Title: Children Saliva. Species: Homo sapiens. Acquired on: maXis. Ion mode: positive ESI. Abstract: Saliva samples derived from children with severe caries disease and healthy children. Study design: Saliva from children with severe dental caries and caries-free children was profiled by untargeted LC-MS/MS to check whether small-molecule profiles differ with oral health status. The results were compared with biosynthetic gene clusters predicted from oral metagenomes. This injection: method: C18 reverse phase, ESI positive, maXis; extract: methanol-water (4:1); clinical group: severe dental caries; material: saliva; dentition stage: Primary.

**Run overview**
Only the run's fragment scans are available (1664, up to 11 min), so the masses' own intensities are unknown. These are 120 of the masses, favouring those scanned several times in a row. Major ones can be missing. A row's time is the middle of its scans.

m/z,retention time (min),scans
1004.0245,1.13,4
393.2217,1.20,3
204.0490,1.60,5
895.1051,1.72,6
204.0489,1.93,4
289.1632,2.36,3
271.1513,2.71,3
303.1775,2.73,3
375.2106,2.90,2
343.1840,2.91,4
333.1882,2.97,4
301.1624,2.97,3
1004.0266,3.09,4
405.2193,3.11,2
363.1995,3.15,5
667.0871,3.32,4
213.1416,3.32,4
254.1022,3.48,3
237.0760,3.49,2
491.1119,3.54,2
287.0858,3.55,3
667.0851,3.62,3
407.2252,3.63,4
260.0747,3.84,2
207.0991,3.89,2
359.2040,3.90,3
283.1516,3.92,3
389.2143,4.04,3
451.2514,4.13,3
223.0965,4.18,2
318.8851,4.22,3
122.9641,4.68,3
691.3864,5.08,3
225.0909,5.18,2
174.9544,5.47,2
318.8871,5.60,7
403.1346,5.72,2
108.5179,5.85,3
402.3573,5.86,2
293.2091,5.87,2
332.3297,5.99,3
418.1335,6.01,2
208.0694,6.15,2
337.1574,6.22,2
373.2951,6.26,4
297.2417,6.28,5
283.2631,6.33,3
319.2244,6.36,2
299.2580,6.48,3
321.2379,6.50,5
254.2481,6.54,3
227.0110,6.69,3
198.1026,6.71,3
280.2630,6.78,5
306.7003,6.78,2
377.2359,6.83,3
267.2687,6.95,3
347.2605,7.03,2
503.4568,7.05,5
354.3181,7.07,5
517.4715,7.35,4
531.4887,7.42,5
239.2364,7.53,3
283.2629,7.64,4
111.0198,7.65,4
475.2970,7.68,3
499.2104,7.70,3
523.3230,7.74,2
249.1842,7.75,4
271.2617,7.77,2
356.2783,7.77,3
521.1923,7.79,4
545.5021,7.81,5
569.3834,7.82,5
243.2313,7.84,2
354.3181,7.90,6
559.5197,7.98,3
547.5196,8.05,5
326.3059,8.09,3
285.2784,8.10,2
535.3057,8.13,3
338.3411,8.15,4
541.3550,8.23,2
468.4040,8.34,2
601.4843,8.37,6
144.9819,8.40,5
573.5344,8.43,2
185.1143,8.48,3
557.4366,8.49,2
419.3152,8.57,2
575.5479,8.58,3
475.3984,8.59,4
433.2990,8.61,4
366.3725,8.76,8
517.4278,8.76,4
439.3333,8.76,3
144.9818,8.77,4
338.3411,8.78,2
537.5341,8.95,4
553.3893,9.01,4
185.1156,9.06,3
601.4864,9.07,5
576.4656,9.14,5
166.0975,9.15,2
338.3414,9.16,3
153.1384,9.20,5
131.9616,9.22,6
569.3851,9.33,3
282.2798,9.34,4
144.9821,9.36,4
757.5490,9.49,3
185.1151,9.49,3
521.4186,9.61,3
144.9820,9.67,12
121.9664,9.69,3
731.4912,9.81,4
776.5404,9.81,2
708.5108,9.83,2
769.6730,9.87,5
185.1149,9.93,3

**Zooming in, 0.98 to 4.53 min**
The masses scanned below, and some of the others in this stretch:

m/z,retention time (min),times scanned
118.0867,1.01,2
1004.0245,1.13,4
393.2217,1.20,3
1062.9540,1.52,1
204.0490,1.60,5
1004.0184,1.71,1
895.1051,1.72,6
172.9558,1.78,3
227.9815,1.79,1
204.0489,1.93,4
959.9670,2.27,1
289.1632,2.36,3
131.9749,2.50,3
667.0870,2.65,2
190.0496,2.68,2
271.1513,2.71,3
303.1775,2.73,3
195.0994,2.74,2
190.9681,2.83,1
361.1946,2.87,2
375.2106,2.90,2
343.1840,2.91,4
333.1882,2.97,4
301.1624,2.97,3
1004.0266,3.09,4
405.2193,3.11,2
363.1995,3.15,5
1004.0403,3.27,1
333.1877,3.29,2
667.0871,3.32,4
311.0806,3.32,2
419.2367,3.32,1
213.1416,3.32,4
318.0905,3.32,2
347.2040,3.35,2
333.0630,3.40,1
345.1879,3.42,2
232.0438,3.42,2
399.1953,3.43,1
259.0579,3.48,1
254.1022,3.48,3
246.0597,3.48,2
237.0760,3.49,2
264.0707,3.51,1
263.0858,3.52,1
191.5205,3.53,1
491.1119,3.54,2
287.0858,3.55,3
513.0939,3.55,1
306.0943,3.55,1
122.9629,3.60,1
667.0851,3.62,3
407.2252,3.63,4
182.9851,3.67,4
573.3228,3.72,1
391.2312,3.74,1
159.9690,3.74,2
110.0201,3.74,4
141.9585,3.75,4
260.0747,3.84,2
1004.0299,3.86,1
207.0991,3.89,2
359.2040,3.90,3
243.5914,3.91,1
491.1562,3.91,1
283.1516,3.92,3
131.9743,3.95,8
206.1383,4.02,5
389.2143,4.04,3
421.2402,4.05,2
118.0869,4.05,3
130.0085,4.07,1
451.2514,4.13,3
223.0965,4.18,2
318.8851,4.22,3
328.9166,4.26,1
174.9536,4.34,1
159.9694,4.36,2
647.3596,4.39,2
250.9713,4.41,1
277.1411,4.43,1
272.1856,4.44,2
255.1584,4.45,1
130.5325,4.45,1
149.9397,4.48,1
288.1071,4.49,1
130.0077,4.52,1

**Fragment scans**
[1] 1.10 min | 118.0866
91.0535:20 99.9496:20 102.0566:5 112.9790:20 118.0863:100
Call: Ion formula probably C5H12NO2+.

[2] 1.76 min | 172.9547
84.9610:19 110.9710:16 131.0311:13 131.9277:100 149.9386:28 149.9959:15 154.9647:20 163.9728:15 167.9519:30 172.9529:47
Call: Reads as inorganic or metal-containing ion. This scan alone may not settle the call. Confidence 0.75.

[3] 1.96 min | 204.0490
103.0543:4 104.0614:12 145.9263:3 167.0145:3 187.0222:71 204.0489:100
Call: Ion formula C8H11FNO2S+; adduct and structure open. Confidence 0.99.
Peak formulas, by exact mass:
204.0489 C8H11FNO2S+ (precursor)
187.0222 C8H8FO2S+ loss of NH3
104.0614 C8H8+•

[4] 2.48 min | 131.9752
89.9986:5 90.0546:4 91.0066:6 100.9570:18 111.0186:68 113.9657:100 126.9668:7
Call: Reads as inorganic or metal-containing ion. This scan alone may not settle the call. Confidence 0.71.

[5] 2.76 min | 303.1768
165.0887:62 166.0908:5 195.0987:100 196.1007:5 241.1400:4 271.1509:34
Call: Ion formula C11H23N6O4+; adduct and structure open. Confidence 0.90.
Peak formulas, by exact mass:
271.1509 C10H19N6O3+ loss of CH4O
241.1400 C9H17N6O2+ loss of C2H6O2
195.0987 C9H13N3O2+•
165.0887 C6H9N6+

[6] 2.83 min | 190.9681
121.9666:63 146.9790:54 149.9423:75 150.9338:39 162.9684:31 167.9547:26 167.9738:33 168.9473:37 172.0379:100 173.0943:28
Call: Precursor loses CO2 to 146.9790.

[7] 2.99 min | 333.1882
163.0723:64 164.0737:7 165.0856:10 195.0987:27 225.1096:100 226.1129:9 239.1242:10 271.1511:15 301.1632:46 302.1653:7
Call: C12H25N6O5+; most likely C12H24N6O5 as [M+H]+. No structure assigned. Confidence 0.96.
Peak formulas, by exact mass:
301.1632 C11H21N6O4+ loss of CH4O
271.1511 C10H19N6O3+ loss of C2H6O2
239.1242 C9H15N6O2+
225.1096 C10H15N3O3+•
195.0987 C6H15N2O5+
Ranked candidates for C12H24N6O5 [M+H]+:
COCN(COC)c1nc(NCO)nc(N(COC)COC)n1 47%
COCNc1nc(N(CO)COC)nc(N(COC)COC)n1 30%
not listed 23%

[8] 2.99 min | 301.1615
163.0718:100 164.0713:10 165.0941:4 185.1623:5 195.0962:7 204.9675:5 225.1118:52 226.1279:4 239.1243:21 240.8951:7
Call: Ion formula C11H21N6O4+; adduct and structure open. May be an in-source fragment. Confidence 0.94.
Peak formulas, by exact mass:
239.1243 C9H15N6O2+ loss of C2H6O2
225.1118 C10H15N3O3+•

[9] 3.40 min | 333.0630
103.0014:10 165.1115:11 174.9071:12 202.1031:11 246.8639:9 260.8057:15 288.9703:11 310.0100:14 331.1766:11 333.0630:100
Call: Ion formula C12H14N4NaO4S+; adduct and structure open. This ion alone may not settle the call.

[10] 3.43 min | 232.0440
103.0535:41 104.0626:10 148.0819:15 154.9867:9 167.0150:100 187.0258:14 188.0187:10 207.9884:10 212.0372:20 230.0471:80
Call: C9H11FNO3S+; most likely C9H10FNO3S as [M+H]+. No structure assigned. Confidence 0.94.
Peak formulas, by exact mass:
212.0372 C9H10NO3S+ loss of HF
188.0187 C7H7FNO2S+ loss of C2H4O
167.0150 C8H7O2S+ loss of CH4FNO
103.0535 C8H7+
Ranked candidates for C9H10FNO3S [M+H]+:
4-(2-formamidoethyl)benzenesulfonyl fluoride, O=CNCCc1ccc(S(=O)(=O)F)cc1 44%
not listed 56%

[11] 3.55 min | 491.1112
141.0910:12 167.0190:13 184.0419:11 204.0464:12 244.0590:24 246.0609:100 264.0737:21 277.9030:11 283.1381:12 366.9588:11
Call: Ion formula C20H25F2N2O6S2+; adduct and structure open. This scan alone may not settle the call. Confidence 0.93.
Peak formulas, by exact mass:
167.0190 C5H11O2S2+
141.0910 C8H13O2+

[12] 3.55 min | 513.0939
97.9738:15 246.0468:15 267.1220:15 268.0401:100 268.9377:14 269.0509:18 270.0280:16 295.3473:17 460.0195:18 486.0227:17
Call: Tentatively 4-(2-acetamidoethyl)benzenesulfonyl fluoride, CC(=O)NCCc1ccc(S(=O)(=O)F)cc1 (C10H12FNO3S, [2M+Na]+). This ion alone may not settle the call. Confidence 0.69.
Peak formulas, by exact mass:
246.0468 C6H16NO5S2+

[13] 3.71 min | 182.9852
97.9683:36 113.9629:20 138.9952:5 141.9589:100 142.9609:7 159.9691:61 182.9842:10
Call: Reads as inorganic or metal-containing ion. Confidence 0.80.

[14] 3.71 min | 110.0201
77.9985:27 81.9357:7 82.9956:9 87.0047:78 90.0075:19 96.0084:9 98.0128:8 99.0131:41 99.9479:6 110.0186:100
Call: Reads as inorganic or metal-containing ion. This scan alone may not settle the call. Confidence 0.80.

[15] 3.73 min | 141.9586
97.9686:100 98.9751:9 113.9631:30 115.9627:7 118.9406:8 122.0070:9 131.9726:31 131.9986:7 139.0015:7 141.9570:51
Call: Reads as inorganic or metal-containing ion. Confidence 0.80.

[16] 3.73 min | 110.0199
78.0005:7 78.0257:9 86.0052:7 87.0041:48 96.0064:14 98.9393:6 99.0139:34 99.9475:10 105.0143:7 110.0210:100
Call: Reads as inorganic or metal-containing ion. This scan alone may not settle the call. Confidence 0.76.

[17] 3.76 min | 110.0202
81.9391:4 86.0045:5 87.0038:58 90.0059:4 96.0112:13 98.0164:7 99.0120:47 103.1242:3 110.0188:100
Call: Reads as inorganic or metal-containing ion. This scan alone may not settle the call. Confidence 0.77.

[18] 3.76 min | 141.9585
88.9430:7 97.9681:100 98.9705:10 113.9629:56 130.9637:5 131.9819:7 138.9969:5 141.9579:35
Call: Reads as inorganic or metal-containing ion. Confidence 0.80.

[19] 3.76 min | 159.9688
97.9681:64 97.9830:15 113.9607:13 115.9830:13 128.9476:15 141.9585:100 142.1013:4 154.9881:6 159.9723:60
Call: Reads as inorganic or metal-containing ion. Confidence 0.80.

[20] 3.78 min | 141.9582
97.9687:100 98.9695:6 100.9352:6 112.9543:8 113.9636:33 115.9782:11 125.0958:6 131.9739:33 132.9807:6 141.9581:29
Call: Reads as inorganic or metal-containing ion. Confidence 0.80.

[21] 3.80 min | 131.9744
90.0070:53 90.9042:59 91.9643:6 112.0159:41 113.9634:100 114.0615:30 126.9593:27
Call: Reads as inorganic or metal-containing ion. This scan alone may not settle the call. Confidence 0.76.

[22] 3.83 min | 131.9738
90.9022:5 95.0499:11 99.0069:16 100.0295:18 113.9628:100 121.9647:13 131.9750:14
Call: Reads as inorganic or metal-containing ion. Confidence 0.80.

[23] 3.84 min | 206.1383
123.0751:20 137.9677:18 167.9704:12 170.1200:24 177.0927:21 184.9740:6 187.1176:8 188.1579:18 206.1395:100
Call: Ion formula probably C9H20NO4+. This scan alone may not settle the call.

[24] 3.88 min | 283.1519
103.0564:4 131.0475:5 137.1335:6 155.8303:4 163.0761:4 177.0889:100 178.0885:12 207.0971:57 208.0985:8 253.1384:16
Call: Ion formula probably C11H19N6O3+. May be an in-source fragment. Confidence 0.81.
Peak formulas, by exact mass:
177.0889 C7H9N6+

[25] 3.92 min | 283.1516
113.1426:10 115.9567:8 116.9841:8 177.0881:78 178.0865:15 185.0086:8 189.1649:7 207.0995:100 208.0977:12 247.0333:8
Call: Ion formula probably C11H19N6O3+. May be an in-source fragment. Confidence 0.80.
Peak formulas, by exact mass:
207.0995 C8H11N6O+ loss of C3H8O2
177.0881 C7H9N6+

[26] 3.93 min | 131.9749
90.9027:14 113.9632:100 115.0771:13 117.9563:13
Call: Reads as inorganic or metal-containing ion. This scan alone may not settle the call. Confidence 0.76.

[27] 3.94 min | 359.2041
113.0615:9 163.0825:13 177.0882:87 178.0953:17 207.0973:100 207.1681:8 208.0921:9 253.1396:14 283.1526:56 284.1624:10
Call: Ion formula C14H27N6O5+; adduct and structure open. Confidence 0.97.
Peak formulas, by exact mass:
253.1396 C10H17N6O2+
208.0921 C6H14N3O5+
207.0973 C7H15N2O5+
177.0882 C7H9N6+
163.0825 C4H11N4O3+

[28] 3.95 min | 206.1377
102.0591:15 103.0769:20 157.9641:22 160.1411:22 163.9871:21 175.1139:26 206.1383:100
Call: Ion formula probably C9H20NO4+. This scan alone may not settle the call.

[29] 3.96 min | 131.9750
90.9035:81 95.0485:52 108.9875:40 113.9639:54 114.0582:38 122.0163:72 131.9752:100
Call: Reads as inorganic or metal-containing ion. This scan alone may not settle the call. Confidence 0.65.

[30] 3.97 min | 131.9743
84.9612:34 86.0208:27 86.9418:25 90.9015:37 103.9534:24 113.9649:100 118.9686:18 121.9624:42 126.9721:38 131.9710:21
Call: Reads as inorganic or metal-containing ion. This scan alone may not settle the call. Confidence 0.78.

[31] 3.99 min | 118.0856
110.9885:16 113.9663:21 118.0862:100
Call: Ion formula probably C5H12NO2+. This scan alone may not settle the call.

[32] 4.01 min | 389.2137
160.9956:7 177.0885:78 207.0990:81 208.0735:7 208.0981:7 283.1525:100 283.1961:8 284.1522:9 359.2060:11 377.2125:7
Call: C15H29N6O6+; most likely C15H28N6O6 as [M+H]+. No structure assigned. Confidence 0.74.
Peak formulas, by exact mass:
359.2060 C14H27N6O5+ loss of CH2O
208.0981 C11H14NO3+
207.0990 C8H11N6O+
177.0885 C7H9N6+
Ranked candidates for C15H28N6O6 [M+H]+:
COCN(COC)c1nc(N(COC)COC)nc(N2COC(C)OC2)n1 9%
COCN(CC=O)c1nc(N(COC)COC)nc(N(COC)COC)n1 6%
not listed 85%

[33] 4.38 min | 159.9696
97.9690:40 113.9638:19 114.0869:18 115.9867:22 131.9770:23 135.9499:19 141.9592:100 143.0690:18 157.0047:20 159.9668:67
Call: Reads as inorganic or metal-containing ion. This scan alone may not settle the call. Confidence 0.76.

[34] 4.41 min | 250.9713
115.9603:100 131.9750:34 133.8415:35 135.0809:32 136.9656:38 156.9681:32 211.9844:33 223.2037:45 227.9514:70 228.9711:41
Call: Unknown.

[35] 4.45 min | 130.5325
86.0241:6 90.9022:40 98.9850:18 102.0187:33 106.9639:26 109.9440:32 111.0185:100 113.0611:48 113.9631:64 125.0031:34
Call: No annotation.

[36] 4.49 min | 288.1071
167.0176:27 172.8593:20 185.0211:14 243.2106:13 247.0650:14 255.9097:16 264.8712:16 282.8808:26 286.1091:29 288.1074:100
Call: No annotation.

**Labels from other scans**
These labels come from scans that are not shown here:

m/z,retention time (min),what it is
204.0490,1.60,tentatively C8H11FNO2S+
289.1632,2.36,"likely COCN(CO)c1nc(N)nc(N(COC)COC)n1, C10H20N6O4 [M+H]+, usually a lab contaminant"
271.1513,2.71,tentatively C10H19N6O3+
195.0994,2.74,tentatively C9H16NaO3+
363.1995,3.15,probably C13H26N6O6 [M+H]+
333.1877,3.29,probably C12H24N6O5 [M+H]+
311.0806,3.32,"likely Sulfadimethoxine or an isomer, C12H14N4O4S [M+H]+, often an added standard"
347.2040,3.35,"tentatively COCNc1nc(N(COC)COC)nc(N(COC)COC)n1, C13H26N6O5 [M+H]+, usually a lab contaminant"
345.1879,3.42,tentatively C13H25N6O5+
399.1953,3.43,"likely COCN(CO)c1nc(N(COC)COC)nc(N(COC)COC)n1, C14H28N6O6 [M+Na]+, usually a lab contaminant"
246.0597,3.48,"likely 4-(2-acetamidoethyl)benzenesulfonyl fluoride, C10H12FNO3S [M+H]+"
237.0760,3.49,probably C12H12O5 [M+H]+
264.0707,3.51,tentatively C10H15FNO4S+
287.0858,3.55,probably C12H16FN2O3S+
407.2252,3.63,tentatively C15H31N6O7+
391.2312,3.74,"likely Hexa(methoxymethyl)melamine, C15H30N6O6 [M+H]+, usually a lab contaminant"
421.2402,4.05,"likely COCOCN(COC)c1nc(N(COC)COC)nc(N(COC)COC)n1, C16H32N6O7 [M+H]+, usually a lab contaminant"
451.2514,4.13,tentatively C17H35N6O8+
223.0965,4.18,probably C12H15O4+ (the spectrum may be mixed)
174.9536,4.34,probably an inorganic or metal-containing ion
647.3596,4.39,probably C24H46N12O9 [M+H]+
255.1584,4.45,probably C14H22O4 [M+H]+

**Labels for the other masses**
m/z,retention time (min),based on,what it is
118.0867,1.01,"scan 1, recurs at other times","tentatively C5H12NO2+ (perhaps background, or a peak's tail)"
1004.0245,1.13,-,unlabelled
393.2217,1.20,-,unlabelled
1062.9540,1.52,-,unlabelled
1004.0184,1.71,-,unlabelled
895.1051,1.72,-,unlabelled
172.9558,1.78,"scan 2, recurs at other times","probably an inorganic or metal-containing ion (perhaps background, or a peak's tail)"
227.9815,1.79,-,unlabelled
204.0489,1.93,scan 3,C8H11FNO2S+
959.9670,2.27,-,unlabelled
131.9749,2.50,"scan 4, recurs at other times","probably an inorganic or metal-containing ion (perhaps background, or a peak's tail)"
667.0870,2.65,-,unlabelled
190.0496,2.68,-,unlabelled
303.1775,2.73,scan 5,C11H23N6O4+
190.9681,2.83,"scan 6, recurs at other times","unlabelled (perhaps background, or a peak's tail)"
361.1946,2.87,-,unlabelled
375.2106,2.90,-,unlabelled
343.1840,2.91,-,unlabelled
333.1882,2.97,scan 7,probably C12H24N6O5 [M+H]+
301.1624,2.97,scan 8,C11H21N6O4+
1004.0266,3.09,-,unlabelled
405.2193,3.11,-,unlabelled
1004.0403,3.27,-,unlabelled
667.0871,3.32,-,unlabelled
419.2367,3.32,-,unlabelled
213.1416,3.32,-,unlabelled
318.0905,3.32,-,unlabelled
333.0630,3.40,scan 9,probably C12H14N4NaO4S+
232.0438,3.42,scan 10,probably C9H10FNO3S [M+H]+
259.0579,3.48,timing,probably [M+Na]+ of the molecule that gives 237.0760 (C12H12O5)
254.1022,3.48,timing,probably [M+NH4]+ of the molecule that gives 237.0760 (C12H12O5)
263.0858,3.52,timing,probably [M+NH4]+ of the molecule that gives 246.0597 (likely 4-(2-acetamidoethyl)benzenesulfonyl fluoride)
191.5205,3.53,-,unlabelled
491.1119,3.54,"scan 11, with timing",probably [2M+H]+ of the molecule that gives 246.0597 (likely 4-(2-acetamidoethyl)benzenesulfonyl fluoride)
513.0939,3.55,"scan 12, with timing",probably [2M+Na]+ of the molecule that gives 246.0597 (likely 4-(2-acetamidoethyl)benzenesulfonyl fluoride)
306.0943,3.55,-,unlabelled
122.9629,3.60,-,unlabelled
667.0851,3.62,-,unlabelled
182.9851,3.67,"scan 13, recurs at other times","probably an inorganic or metal-containing ion (perhaps background, or a peak's tail)"
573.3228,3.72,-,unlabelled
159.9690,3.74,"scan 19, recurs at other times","probably an inorganic or metal-containing ion (perhaps background, or a peak's tail)"
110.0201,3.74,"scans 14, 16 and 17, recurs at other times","probably an inorganic or metal-containing ion (perhaps background, or a peak's tail)"
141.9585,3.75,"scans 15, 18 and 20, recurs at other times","probably an inorganic or metal-containing ion (perhaps background, or a peak's tail)"
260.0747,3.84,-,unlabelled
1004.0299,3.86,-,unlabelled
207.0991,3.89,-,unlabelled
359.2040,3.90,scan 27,C14H27N6O5+
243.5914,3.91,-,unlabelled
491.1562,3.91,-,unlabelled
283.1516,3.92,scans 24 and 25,tentatively C11H19N6O3+
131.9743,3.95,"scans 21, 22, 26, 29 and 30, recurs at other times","probably an inorganic or metal-containing ion (perhaps background, or a peak's tail)"
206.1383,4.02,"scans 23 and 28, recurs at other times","tentatively C9H20NO4+ (perhaps background, or a peak's tail)"
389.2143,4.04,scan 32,probably C15H28N6O6 [M+H]+
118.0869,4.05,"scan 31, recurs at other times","tentatively C5H12NO2+ (perhaps background, or a peak's tail)"
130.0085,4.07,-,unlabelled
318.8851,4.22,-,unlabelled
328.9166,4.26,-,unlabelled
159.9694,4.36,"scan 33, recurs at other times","probably an inorganic or metal-containing ion (perhaps background, or a peak's tail)"
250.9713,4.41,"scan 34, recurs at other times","unlabelled (perhaps background, or a peak's tail)"
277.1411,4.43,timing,probably [M+Na]+ of the molecule that gives 255.1584 (C14H22O4)
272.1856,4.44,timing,probably [M+NH4]+ of the molecule that gives 255.1584 (C14H22O4)
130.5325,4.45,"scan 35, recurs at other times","unlabelled (perhaps background, or a peak's tail)"
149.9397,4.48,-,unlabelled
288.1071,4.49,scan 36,unlabelled
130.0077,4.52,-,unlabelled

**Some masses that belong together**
- At 3.48 min, 4 masses probably come from one molecule, likely 4-(2-acetamidoethyl)benzenesulfonyl fluoride (C10H12FNO3S): 246.0597 [M+H]+, 263.0858 [M+NH4]+, 491.1119 [2M+H]+ and 513.0939 [2M+Na]+.
- At 3.49 min, 3 masses probably come from one molecule, C12H12O5: 237.0760 [M+H]+, 259.0579 [M+Na]+ and 254.1022 [M+NH4]+.
- At 4.45 min, 3 masses probably come from one molecule, C14H22O4: 255.1584 [M+H]+, 277.1411 [M+Na]+ and 272.1856 [M+NH4]+.